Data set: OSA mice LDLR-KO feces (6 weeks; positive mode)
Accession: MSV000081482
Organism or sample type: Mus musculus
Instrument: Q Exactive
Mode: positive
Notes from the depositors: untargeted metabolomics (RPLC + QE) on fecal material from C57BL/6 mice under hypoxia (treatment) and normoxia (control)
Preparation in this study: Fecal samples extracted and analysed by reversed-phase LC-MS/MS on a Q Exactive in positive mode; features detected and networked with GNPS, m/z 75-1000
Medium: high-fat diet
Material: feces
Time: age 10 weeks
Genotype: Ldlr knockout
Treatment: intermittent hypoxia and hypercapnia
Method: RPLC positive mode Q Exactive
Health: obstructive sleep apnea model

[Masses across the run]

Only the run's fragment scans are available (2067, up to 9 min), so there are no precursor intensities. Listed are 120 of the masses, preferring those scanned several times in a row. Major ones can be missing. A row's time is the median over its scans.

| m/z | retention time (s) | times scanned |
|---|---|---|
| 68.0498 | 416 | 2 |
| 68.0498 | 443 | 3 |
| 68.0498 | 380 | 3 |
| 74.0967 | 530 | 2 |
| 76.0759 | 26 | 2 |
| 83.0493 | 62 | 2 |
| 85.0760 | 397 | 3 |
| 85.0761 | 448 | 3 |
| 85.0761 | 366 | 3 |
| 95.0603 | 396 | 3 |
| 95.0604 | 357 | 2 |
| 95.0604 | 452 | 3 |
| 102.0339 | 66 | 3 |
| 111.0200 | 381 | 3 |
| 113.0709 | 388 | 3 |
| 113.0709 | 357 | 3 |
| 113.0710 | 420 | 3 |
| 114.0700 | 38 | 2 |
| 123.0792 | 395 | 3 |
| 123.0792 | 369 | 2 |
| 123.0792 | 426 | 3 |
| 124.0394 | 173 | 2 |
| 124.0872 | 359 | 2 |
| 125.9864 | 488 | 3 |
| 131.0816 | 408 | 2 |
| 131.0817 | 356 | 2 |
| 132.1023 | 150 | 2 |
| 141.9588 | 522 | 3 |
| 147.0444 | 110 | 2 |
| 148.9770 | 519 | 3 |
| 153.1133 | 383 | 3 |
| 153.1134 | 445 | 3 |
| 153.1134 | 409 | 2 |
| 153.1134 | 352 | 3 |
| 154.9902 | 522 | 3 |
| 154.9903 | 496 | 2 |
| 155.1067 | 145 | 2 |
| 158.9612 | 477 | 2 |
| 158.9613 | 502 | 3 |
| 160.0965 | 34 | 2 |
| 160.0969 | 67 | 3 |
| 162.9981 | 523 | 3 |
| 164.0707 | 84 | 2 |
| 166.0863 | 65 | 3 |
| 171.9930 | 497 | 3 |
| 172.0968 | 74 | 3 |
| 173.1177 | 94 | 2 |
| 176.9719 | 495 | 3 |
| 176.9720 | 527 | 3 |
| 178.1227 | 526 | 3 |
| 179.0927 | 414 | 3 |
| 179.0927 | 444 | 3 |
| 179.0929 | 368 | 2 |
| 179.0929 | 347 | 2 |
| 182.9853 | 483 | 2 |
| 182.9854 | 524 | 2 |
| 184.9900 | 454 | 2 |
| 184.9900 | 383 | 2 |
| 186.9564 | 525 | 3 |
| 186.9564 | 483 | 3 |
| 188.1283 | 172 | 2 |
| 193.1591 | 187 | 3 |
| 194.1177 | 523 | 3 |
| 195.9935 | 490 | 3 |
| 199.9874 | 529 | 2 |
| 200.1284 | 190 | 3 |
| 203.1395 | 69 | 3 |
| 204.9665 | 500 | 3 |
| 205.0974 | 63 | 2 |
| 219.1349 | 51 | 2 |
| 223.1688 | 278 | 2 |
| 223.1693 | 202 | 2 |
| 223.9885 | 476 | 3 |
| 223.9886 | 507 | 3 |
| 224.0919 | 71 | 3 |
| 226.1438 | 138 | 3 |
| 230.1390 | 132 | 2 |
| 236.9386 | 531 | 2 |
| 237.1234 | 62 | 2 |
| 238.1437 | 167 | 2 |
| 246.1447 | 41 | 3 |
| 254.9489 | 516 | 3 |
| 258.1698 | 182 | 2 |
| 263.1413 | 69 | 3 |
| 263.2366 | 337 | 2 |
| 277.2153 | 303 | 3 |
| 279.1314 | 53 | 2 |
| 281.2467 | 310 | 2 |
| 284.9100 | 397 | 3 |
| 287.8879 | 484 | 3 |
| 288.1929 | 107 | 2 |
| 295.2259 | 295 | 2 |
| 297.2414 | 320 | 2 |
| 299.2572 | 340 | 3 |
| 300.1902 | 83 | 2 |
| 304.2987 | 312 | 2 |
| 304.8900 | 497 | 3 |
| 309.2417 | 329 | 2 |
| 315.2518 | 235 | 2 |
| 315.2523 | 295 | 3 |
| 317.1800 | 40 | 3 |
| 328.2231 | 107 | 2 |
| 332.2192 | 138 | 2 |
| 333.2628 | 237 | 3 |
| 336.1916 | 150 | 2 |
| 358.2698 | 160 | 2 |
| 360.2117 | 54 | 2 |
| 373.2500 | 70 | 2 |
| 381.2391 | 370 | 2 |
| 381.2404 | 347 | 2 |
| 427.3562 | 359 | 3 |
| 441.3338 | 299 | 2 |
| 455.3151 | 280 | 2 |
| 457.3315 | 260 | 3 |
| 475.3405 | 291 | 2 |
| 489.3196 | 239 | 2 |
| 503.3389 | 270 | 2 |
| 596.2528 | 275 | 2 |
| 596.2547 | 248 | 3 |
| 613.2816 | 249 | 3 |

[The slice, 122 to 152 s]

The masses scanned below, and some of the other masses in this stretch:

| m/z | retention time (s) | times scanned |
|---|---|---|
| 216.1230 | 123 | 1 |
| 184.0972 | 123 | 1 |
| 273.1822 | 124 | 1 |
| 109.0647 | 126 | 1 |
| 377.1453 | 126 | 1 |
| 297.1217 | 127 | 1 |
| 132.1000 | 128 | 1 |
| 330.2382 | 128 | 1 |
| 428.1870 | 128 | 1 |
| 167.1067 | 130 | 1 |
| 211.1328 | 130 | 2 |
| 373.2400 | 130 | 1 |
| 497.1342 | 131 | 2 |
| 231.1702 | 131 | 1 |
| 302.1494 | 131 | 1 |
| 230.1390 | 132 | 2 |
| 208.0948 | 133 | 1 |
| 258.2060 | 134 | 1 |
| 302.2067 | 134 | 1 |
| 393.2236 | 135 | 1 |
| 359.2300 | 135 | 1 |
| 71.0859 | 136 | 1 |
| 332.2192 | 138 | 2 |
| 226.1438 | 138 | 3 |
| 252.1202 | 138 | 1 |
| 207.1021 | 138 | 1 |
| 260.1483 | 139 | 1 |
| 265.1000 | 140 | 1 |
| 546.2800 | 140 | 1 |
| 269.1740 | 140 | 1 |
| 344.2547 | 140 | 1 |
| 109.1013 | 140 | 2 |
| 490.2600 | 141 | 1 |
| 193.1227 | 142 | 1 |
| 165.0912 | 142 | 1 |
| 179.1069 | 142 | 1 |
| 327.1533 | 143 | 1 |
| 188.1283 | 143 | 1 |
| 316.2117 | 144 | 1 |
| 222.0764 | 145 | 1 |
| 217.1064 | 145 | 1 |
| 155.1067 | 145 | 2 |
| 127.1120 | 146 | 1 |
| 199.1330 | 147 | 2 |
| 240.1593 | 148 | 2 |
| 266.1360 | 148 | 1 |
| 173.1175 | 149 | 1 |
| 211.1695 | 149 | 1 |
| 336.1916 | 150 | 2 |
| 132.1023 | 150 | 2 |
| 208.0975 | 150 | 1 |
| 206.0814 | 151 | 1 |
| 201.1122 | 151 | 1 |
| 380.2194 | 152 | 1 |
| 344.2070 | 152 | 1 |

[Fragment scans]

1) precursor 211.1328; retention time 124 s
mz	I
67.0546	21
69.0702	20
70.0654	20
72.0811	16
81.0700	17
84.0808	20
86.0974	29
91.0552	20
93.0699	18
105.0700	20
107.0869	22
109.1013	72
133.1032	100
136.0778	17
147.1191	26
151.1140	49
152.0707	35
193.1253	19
Small ions: 109.1013 C8H13+, 107.0869 C8H11+, 105.0700 C8H9+, 93.0699 C7H9+, 91.0552 C7H7+, 86.0974 C5H12N+, 81.0700 C6H9+, 72.0811 C4H10N+, 69.0702 C5H9+, 67.0546 C5H7+. Often a marker: 91.0552 (benzyl or tropylium), 86.0974 (leucine or isoleucine immonium); isomers are possible.

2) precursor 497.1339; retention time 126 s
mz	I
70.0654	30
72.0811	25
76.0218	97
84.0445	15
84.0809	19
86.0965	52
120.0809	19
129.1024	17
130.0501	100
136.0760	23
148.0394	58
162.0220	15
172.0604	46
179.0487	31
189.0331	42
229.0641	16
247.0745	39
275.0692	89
C20H25N4O9S+; most likely C20H24N4O9S as [M+H]+. No structure assigned. Confidence 0.82.
Ranked candidates for C20H24N4O9S [M+H]+: CC(=O)NC(CCC(=O)NC(CSC(=O)c1ccccc1NC=O)C(=O)NCC(=O)O)C(=O)O (in silico), p=17%; none of these, p=83%
Peak formulas, by exact mass: 70.0654 C4H8N+; 72.0811 C4H10N+; 76.0218 C2H6NS+; 84.0445 C4H6NO+; 84.0809 C5H10N+; 86.0965 C5H12N+; 120.0809 C8H10N+; 129.1024 C6H13N2O+; 130.0501 C5H8NO3+; 136.0760 C8H10NO+; 148.0394 C8H6NO2+; 162.0220 C5H8NO3S+; 172.0604 C7H10NO4+

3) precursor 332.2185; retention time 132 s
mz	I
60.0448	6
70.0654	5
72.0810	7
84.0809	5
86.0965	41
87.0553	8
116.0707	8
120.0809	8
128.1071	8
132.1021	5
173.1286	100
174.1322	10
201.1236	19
Tentatively Ser-Ile-Leu, CCC(C)C(NC(=O)C(N)CO)C(=O)NC(CC(C)C)C(=O)O or a related isomer (C15H29N3O5, [M+H]+). Confidence 0.51.
Peak formulas, by exact mass: 60.0448 C2H6NO+; 70.0654 C4H8N+; 72.0810 C4H10N+; 84.0809 C5H10N+; 86.0965 C5H12N+; 87.0553 C3H7N2O+; 116.0707 C5H10NO2+; 120.0809 C8H10N+; 128.1071 C7H14NO+; 132.1021 C6H14NO2+; 173.1286 C8H17N2O2+ loss of C7H13NO3; 201.1236 C9H17N2O3+ loss of C6H13NO2

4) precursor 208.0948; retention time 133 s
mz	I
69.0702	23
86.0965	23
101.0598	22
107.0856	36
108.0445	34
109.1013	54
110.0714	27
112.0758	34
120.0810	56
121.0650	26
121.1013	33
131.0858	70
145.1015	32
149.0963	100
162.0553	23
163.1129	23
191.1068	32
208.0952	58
Best ion formula, uncertain: C11H14NO3+. A better scan would help confirm this. Confidence 0.65.
Ranked candidates for C11H13NO3 [M+H]+: N-acetylphenylalanine, CC(=O)NC(Cc1ccccc1)C(=O)O, p=40%; none of these, p=60%
Peak formulas, by exact mass: 69.0702 C5H9+ loss of C6H5NO3; 101.0598 C5H9O2+ loss of C6H5NO; 107.0856 C8H11+ loss of C3H3NO3; 108.0445 C6H6NO+ loss of C5H8O2; 109.1013 C8H13+ loss of C3HNO3; 112.0758 C6H10NO+ loss of C5H4O2; 120.0810 C8H10N+ loss of C3H4O3; 121.0650 C8H9O+ loss of C3H5NO2; 131.0858 C10H11+ loss of CH3NO3; 149.0963 C10H13O+ loss of CHNO2; 162.0553 C9H8NO2+ loss of C2H6O; 208.0952 precursor

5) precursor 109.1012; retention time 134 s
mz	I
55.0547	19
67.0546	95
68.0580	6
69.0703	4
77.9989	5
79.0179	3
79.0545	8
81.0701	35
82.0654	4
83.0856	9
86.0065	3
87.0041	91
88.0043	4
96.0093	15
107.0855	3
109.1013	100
Ion formula C8H13+; adduct and structure open. May be an in-source fragment. Confidence 1.00.
Peak formulas, by exact mass: 55.0547 C4H7+ loss of C4H6; 67.0546 C5H7+ loss of C3H6; 69.0703 C5H9+ loss of C3H4; 79.0545 C6H7+ loss of C2H6; 81.0701 C6H9+ loss of C2H4; 83.0856 C6H11+ loss of C2H2; 109.1013 precursor

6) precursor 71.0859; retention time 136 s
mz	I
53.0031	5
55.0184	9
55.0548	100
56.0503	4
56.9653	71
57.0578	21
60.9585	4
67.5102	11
Ion formula C5H11+; adduct and structure open.

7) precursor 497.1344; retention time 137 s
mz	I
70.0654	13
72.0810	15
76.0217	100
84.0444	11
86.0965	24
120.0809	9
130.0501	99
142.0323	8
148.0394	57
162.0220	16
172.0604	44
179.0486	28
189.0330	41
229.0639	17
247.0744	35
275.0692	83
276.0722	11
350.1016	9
C20H25N4O9S+; most likely C20H24N4O9S as [M+H]+. No structure assigned. Confidence 0.81.
Ranked candidates for C20H24N4O9S [M+H]+: CC(=O)NC(CCC(=O)NC(CSC(=O)c1ccccc1NC=O)C(=O)NCC(=O)O)C(=O)O (in silico), p=17%; none of these, p=83%
Peak formulas, by exact mass: 70.0654 C4H8N+; 72.0810 C4H10N+; 76.0217 C2H6NS+; 84.0444 C4H6NO+; 86.0965 C5H12N+; 120.0809 C8H10N+; 130.0501 C5H8NO3+; 142.0323 C6H8NOS+; 148.0394 C8H6NO2+; 162.0220 C5H8NO3S+; 172.0604 C7H10NO4+; 350.1016 C12H20N3O7S+ loss of C8H5NO2

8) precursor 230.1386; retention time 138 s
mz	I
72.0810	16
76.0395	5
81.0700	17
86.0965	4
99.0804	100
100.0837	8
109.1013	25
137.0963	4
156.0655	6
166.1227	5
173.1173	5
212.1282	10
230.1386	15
Ion formula C11H20NO4+; adduct and structure open. Confidence 1.00.
Peak formulas, by exact mass: 72.0810 C4H10N+ loss of C7H10O4; 76.0395 C2H6NO2+ loss of C9H14O2; 81.0700 C6H9+ loss of C5H11NO4; 86.0965 C5H12N+ loss of C6H8O4; 99.0804 C6H11O+ loss of C5H9NO3; 109.1013 C8H13+ loss of C3H7NO4; 156.0655 C7H10NO3+ loss of C4H10O; 166.1227 C10H16NO+ loss of CH2O2 + H2O; 173.1173 C9H17O3+ loss of C2H3NO; 212.1282 C11H18NO3+ loss of H2O; 230.1386 precursor

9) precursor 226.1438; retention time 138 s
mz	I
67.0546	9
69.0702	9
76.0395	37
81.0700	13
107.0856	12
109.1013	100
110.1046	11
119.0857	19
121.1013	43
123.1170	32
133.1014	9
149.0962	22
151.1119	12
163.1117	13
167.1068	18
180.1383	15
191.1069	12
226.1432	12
Ion formula C12H20NO3+; adduct and structure open. Confidence 1.00. Class: Carboxylic acids and derivatives.
Peak formulas, by exact mass: 67.0546 C5H7+ loss of C7H13NO3; 69.0702 C5H9+ loss of C7H11NO3; 76.0395 C2H6NO2+ loss of C10H14O; 81.0700 C6H9+ loss of C6H11NO3; 107.0856 C8H11+ loss of C4H9NO3; 109.1013 C8H13+ loss of C4H7NO3; 119.0857 C9H11+ loss of C3H9NO3; 123.1170 C9H15+ loss of C3H5NO3; 133.1014 C10H13+ loss of C2H7NO3; 149.0962 C10H13O+ loss of C2H7NO2; 151.1119 C10H15O+ loss of C2H5NO2; 163.1117 C11H15O+ loss of CH5NO2; 167.1068 C10H15O2+ loss of C2H5NO; 180.1383 C11H18NO+ loss of CH2O2; 191.1069 C12H15O2+ loss of H2O + NH3; 226.1432 precursor

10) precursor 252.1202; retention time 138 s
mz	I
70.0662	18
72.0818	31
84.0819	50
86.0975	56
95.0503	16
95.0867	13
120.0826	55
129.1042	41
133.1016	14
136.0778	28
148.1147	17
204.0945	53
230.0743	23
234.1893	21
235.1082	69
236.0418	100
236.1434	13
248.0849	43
Small ions: 95.0867 C7H11+, 95.0503 C6H7O+, 86.0975 C5H12N+, 84.0819 C5H10N+, 72.0818 C4H10N+, 70.0662 C4H8N+. Often a marker: 86.0975 (leucine or isoleucine immonium), 84.0819 (lysine or pipecolate immonium), 70.0662 (proline immonium); isomers are possible.

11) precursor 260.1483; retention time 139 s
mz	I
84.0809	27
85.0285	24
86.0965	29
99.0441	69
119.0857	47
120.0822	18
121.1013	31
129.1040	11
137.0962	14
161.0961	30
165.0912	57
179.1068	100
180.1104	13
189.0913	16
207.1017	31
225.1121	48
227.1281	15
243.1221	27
Ion formula C12H22NO5+; adduct and structure open. Confidence 1.00.
Peak formulas, by exact mass: 85.0285 C4H5O2+ loss of C8H17NO3; 99.0441 C5H7O2+ loss of C7H15NO3; 119.0857 C9H11+; 137.0962 C9H13O+ loss of C3H9NO4; 161.0961 C11H13O+; 165.0912 C10H13O2+; 179.1068 C11H15O2+; 189.0913 C12H13O2+; 207.1017 C12H15O3+ loss of 2 H2O + NH3; 225.1121 C12H17O4+ loss of H2O + NH3; 243.1221 C12H19O5+ loss of NH3

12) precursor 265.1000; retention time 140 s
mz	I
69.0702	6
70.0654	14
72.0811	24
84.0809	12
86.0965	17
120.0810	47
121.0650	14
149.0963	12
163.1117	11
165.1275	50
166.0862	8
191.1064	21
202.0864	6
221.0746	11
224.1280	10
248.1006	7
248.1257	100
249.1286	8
Small ions: 120.0810 C8H10N+, 86.0965 C5H12N+, 84.0809 C5H10N+, 72.0811 C4H10N+, 70.0654 C4H8N+, 69.0702 C5H9+. Often a marker: 120.0810 (phenylalanine immonium), 86.0965 (leucine or isoleucine immonium); isomers are possible.

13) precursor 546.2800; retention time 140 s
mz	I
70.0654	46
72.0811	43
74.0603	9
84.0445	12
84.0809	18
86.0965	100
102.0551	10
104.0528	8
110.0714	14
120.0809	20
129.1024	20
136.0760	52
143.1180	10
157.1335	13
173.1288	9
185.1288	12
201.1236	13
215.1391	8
Best ion formula, uncertain: C23H40N5O10+. This spectrum alone may not be enough to confirm it. Confidence 0.55.
Peak formulas, by exact mass: 70.0654 C4H8N+; 72.0811 C4H10N+; 74.0603 C3H8NO+; 84.0445 C4H6NO+; 84.0809 C5H10N+; 86.0965 C5H12N+; 102.0551 C4H8NO2+; 110.0714 C5H8N3+; 120.0809 C8H10N+; 129.1024 C6H13N2O+; 136.0760 C8H10NO+; 143.1180 C7H15N2O+; 157.1335 C8H17N2O+; 173.1288 C8H17N2O2+; 185.1288 C9H17N2O2+; 201.1236 C9H17N2O3+; 215.1391 C10H19N2O3+

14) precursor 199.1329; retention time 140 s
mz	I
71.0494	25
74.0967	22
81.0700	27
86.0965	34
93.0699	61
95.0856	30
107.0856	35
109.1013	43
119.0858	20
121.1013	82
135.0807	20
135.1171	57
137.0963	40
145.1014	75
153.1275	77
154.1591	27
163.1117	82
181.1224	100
Neutral losses: H2O to 181.1224, 2 H2O to 163.1117, CH2O2 to 153.1275, 3 H2O to 145.1014. Small ions: 135.1171 C10H15+, 109.1013 C8H13+, 107.0856 C8H11+, 95.0856 C7H11+, 93.0699 C7H9+, 81.0700 C6H9+, 74.0967 C4H12N+.

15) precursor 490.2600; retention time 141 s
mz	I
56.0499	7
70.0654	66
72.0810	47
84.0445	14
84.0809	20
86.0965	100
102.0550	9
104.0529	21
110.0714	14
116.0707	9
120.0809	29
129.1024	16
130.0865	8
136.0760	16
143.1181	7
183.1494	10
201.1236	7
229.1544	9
Small ions: 120.0809 C8H10N+, 116.0707 C5H10NO2+, 102.0550 C4H8NO2+, 86.0965 C5H12N+, 84.0809 C5H10N+, 84.0445 C4H6NO+, 72.0810 C4H10N+, 70.0654 C4H8N+, 56.0499 C3H6N+. Often a marker: 120.0809 (phenylalanine immonium), 86.0965 (leucine or isoleucine immonium), 84.0809 (lysine or pipecolate immonium); isomers are possible.

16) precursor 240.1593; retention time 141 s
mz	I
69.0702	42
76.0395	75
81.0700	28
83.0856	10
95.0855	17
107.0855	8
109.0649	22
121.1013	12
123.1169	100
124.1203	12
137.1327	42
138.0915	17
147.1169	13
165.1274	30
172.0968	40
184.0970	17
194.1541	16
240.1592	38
C13H22NO3+; most likely C13H21NO3 as [M+H]+. No structure assigned. Confidence 0.75.
Ranked candidates for C13H21NO3 [M+H]+: CC(C)=CCCC(C)=CCC(=O)NCC(=O)O (in silico), p=10%; C=C(C)C(CC=C(C)C)CC(=O)NCC(=O)O (in silico), p=4%; none of these, p=86%
Peak formulas, by exact mass: 69.0702 C5H9+ loss of C8H13NO3; 76.0395 C2H6NO2+ loss of C11H16O; 81.0700 C6H9+ loss of C7H13NO3; 83.0856 C6H11+ loss of C7H11NO3; 95.0855 C7H11+ loss of C6H11NO3; 107.0855 C8H11+ loss of C5H11NO3; 109.0649 C7H9O+ loss of C6H13NO2; 123.1169 C9H15+ loss of C4H7NO3; 137.1327 C10H17+ loss of C3H5NO3; 138.0915 C8H12NO+ loss of C5H10O2; 147.1169 C11H15+ loss of C2H7NO3; 165.1274 C11H17O+ loss of C2H5NO2; 172.0968 C8H14NO3+ loss of C5H8; 184.0970 C9H14NO3+ loss of C4H8; 194.1541 C12H20NO+ loss of CH2O2; 240.1592 precursor

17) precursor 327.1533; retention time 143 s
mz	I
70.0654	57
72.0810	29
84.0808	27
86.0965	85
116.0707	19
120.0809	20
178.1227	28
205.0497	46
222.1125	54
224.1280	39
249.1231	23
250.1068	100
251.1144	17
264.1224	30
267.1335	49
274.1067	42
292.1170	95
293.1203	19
Neutral losses: H2O + NH3 to 292.1170, C2H4O2 to 267.1335. Small ions: 120.0809 C8H10N+, 116.0707 C5H10NO2+, 86.0965 C5H12N+, 84.0808 C5H10N+, 72.0810 C4H10N+, 70.0654 C4H8N+. Often a marker: 120.0809 (phenylalanine immonium), 86.0965 (leucine or isoleucine immonium), 84.0808 (lysine or pipecolate immonium); isomers are possible.

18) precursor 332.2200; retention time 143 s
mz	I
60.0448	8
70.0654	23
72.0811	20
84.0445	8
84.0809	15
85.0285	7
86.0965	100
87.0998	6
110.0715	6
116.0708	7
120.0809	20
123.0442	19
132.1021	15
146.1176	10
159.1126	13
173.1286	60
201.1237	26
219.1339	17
C15H30N3O5+; most likely C15H29N3O5 as [M+H]+. No structure assigned. Confidence 0.96.
Ranked candidates for C15H29N3O5 [M+H]+: Ser-Ile-Ile, CCC(C)C(NC(=O)C(NC(=O)C(N)CO)C(C)CC)C(=O)O, p=6%; Ser-Leu-Leu, CC(C)CC(NC(=O)C(CC(C)C)NC(=O)C(N)CO)C(=O)O, p=5%; Ser-Leu-Ile, CCC(C)C(NC(=O)C(CC(C)C)NC(=O)C(N)CO)C(=O)O, p=4%; none of these, p=85%
Peak formulas, by exact mass: 60.0448 C2H6NO+; 70.0654 C4H8N+; 72.0811 C4H10N+; 84.0445 C4H6NO+; 84.0809 C5H10N+; 85.0285 C4H5O2+; 86.0965 C5H12N+; 110.0715 C5H8N3+; 116.0708 C5H10NO2+; 120.0809 C8H10N+; 123.0442 C7H7O2+; 132.1021 C6H14NO2+; 146.1176 C7H16NO2+ loss of C8H14N2O3; 159.1126 C7H15N2O2+ loss of C8H15NO3; 173.1286 C8H17N2O2+ loss of C7H13NO3; 201.1237 C9H17N2O3+ loss of C6H13NO2; 219.1339 C9H19N2O4+ loss of C6H11NO

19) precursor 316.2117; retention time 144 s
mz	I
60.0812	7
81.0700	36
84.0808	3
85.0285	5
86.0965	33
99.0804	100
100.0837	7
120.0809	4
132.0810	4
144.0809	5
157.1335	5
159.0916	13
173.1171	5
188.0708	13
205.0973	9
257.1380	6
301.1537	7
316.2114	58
Best ion formula, uncertain: C16H30NO5+. This spectrum alone may not be enough to confirm it. Confidence 0.61.
Ranked candidates for C16H29NO5 [M+H]+: COC(=O)CCC(=O)OCCN1C(C)(C)CC(O)CC1(C)C, p=27%; C=C(CC(=O)OC)OOCCN1C(C)(C)CC(O)CC1(C)C, p=3%; none of these, p=70%
Peak formulas, by exact mass: 60.0812 C3H10N+; 81.0700 C6H9+; 85.0285 C4H5O2+; 86.0965 C5H12N+; 99.0804 C6H11O+; 144.0809 C10H10N+; 173.1171 C9H17O3+ loss of C7H13NO2; 257.1380 C13H21O5+ loss of C3H9N; 316.2114 precursor

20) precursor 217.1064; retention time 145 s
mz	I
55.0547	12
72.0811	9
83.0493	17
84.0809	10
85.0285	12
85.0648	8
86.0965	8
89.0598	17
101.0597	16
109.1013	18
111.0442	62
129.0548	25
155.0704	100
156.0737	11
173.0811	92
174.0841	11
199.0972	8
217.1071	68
[M+H]+ of C10H16O5; best candidate, uncertain: Lactone G (AA-DEG), O=C1CCCCC(=O)OCCOCCO1. Confidence 0.60.
Ranked candidates for C10H16O5 [M+H]+: Lactone G (AA-DEG), O=C1CCCCC(=O)OCCOCCO1, p=60%; none of these, p=40%
Peak formulas, by exact mass: 55.0547 C4H7+ loss of C6H10O5; 83.0493 C5H7O+ loss of C5H10O4; 85.0285 C4H5O2+ loss of C6H12O3; 85.0648 C5H9O+ loss of C5H8O4; 89.0598 C4H9O2+ loss of C6H8O3; 101.0597 C5H9O2+ loss of C5H8O3; 109.1013 C8H13+ loss of C2H4O5; 111.0442 C6H7O2+ loss of C4H10O3; 129.0548 C6H9O3+ loss of C4H8O2; 155.0704 C8H11O3+ loss of C2H6O2; 173.0811 C8H13O4+ loss of C2H4O; 199.0972 C10H15O4+ loss of H2O; 217.1071 precursor

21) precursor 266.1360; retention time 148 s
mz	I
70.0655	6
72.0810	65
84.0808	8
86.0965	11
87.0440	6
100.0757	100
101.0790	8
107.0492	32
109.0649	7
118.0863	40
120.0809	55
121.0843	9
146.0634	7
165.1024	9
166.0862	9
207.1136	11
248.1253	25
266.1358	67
Tentative formulas, best first: C12H21NNaO4+, score 0.19. Neutral losses: H2O to 248.1253. Small ions: 118.0863 C5H12NO2+, 87.0440 C4H7O2+, 86.0965 C5H12N+, 84.0808 C5H10N+, 72.0810 C4H10N+, 70.0655 C4H8N+.

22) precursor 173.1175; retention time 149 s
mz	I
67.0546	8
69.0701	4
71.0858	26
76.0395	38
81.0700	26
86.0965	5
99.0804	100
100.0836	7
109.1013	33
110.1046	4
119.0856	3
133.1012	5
C9H17O3+; most likely C9H16O3 as [M+H]+. No structure assigned. Confidence 0.73.
Peak formulas, by exact mass: 67.0546 C5H7+ loss of C4H10O3; 69.0701 C5H9+ loss of C4H8O3; 71.0858 C5H11+ loss of C4H6O3; 81.0700 C6H9+ loss of C3H8O3; 99.0804 C6H11O+ loss of C3H6O2; 109.1013 C8H13+ loss of CH2O2 + H2O

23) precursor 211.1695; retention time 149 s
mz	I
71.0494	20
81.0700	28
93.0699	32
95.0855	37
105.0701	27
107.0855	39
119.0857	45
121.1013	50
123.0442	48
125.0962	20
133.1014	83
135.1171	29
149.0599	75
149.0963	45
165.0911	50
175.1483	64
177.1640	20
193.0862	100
Neutral losses: 2 H2O to 175.1483. Small ions: 135.1171 C10H15+, 107.0855 C8H11+, 95.0855 C7H11+, 93.0699 C7H9+, 81.0700 C6H9+.

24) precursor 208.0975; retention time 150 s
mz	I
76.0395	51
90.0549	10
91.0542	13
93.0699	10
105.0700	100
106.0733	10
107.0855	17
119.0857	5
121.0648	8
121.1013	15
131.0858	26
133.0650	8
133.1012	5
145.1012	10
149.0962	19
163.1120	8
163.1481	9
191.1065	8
[M+H]+ of C11H13NO3, probably Phenylpropionylglycine, O=C(O)CNC(=O)CCc1ccccc1. Confidence 0.70.
Ranked candidates for C11H13NO3 [M+H]+: Phenylpropionylglycine, O=C(O)CNC(=O)CCc1ccccc1, p=70%; none of these, p=30%
Peak formulas, by exact mass: 76.0395 C2H6NO2+ loss of C9H8O; 90.0549 C3H8NO2+ loss of C8H6O; 91.0542 C7H7+ benzyl/tropylium; 93.0699 C7H9+ from *Cc1ccccc1; 105.0700 C8H9+ from *CCc1ccccc1; 107.0855 C8H11+ from *CCc1ccccc1; 119.0857 C9H11+ loss of C2H3NO3; 121.0648 C8H9O+ loss of C3H5NO2; 131.0858 C10H11+ loss of CH3NO3; 133.0650 C9H9O+ from *C(=O)CCc1ccccc1; 133.1012 C10H13+ loss of CHNO3; 149.0962 C10H13O+ loss of CHNO2

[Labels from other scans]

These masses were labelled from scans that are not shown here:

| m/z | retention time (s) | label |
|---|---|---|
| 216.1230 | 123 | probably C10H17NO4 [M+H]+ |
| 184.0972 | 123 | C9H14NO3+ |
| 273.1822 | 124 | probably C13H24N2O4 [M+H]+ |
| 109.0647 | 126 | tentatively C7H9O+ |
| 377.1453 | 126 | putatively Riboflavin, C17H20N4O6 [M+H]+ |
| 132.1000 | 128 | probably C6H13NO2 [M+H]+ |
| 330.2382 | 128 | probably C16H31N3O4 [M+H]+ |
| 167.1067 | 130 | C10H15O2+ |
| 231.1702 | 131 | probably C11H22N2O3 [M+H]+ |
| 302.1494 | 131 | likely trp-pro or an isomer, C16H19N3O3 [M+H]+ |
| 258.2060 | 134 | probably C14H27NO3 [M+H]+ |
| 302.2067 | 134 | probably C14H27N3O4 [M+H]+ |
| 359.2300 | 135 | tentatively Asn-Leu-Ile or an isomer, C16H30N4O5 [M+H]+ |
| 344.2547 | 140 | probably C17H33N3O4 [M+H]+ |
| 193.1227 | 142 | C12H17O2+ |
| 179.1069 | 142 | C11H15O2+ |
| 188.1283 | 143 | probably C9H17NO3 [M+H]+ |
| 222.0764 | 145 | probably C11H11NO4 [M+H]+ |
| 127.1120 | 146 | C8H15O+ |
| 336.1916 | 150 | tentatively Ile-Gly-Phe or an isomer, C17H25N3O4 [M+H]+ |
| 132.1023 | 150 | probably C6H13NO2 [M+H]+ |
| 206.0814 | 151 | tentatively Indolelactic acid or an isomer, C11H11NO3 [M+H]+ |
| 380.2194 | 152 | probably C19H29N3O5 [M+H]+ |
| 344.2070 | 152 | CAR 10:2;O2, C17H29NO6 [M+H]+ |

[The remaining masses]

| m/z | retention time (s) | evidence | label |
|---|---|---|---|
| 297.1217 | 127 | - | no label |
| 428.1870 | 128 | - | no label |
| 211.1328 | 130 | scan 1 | no label |
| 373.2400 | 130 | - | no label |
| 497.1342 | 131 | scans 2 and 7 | probably C20H24N4O9S [M+H]+ |
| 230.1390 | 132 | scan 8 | C11H20NO4+ |
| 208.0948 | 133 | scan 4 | tentatively C11H14NO3+ |
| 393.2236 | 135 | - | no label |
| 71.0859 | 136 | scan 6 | probably C5H11+ |
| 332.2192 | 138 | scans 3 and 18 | tentatively Ser-Ile-Leu or an isomer, C15H29N3O5 [M+H]+ |
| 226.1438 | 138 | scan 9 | C12H20NO3+ |
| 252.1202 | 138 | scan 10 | no label |
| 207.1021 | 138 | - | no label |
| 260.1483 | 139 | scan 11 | C12H22NO5+ |
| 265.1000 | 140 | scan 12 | no label |
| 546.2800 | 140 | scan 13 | tentatively C23H40N5O10+ |
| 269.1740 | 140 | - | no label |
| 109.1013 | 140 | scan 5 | C8H13+ |
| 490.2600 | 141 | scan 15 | no label |
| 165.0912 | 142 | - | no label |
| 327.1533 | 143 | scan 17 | no label |
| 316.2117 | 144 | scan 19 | tentatively C16H30NO5+ |
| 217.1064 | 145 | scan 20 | tentatively Lactone G (AA-DEG), C10H16O5 [M+H]+, usually a lab contaminant |
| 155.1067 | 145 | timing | probably [M+H-H2O]+ of the molecule that gives 173.1175 (C9H16O3) |
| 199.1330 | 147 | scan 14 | no label |
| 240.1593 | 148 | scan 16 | probably C13H21NO3 [M+H]+ |
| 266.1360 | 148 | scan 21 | no label |
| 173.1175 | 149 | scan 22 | probably C9H16O3 [M+H]+ |
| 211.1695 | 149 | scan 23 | no label |
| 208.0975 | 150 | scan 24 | likely Phenylpropionylglycine, C11H13NO3 [M+H]+ |
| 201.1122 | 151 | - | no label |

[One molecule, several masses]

- At 149 s, 2 masses probably come from one molecule, C9H16O3: 173.1175 [M+H]+ and 155.1067 [M+H-H2O]+.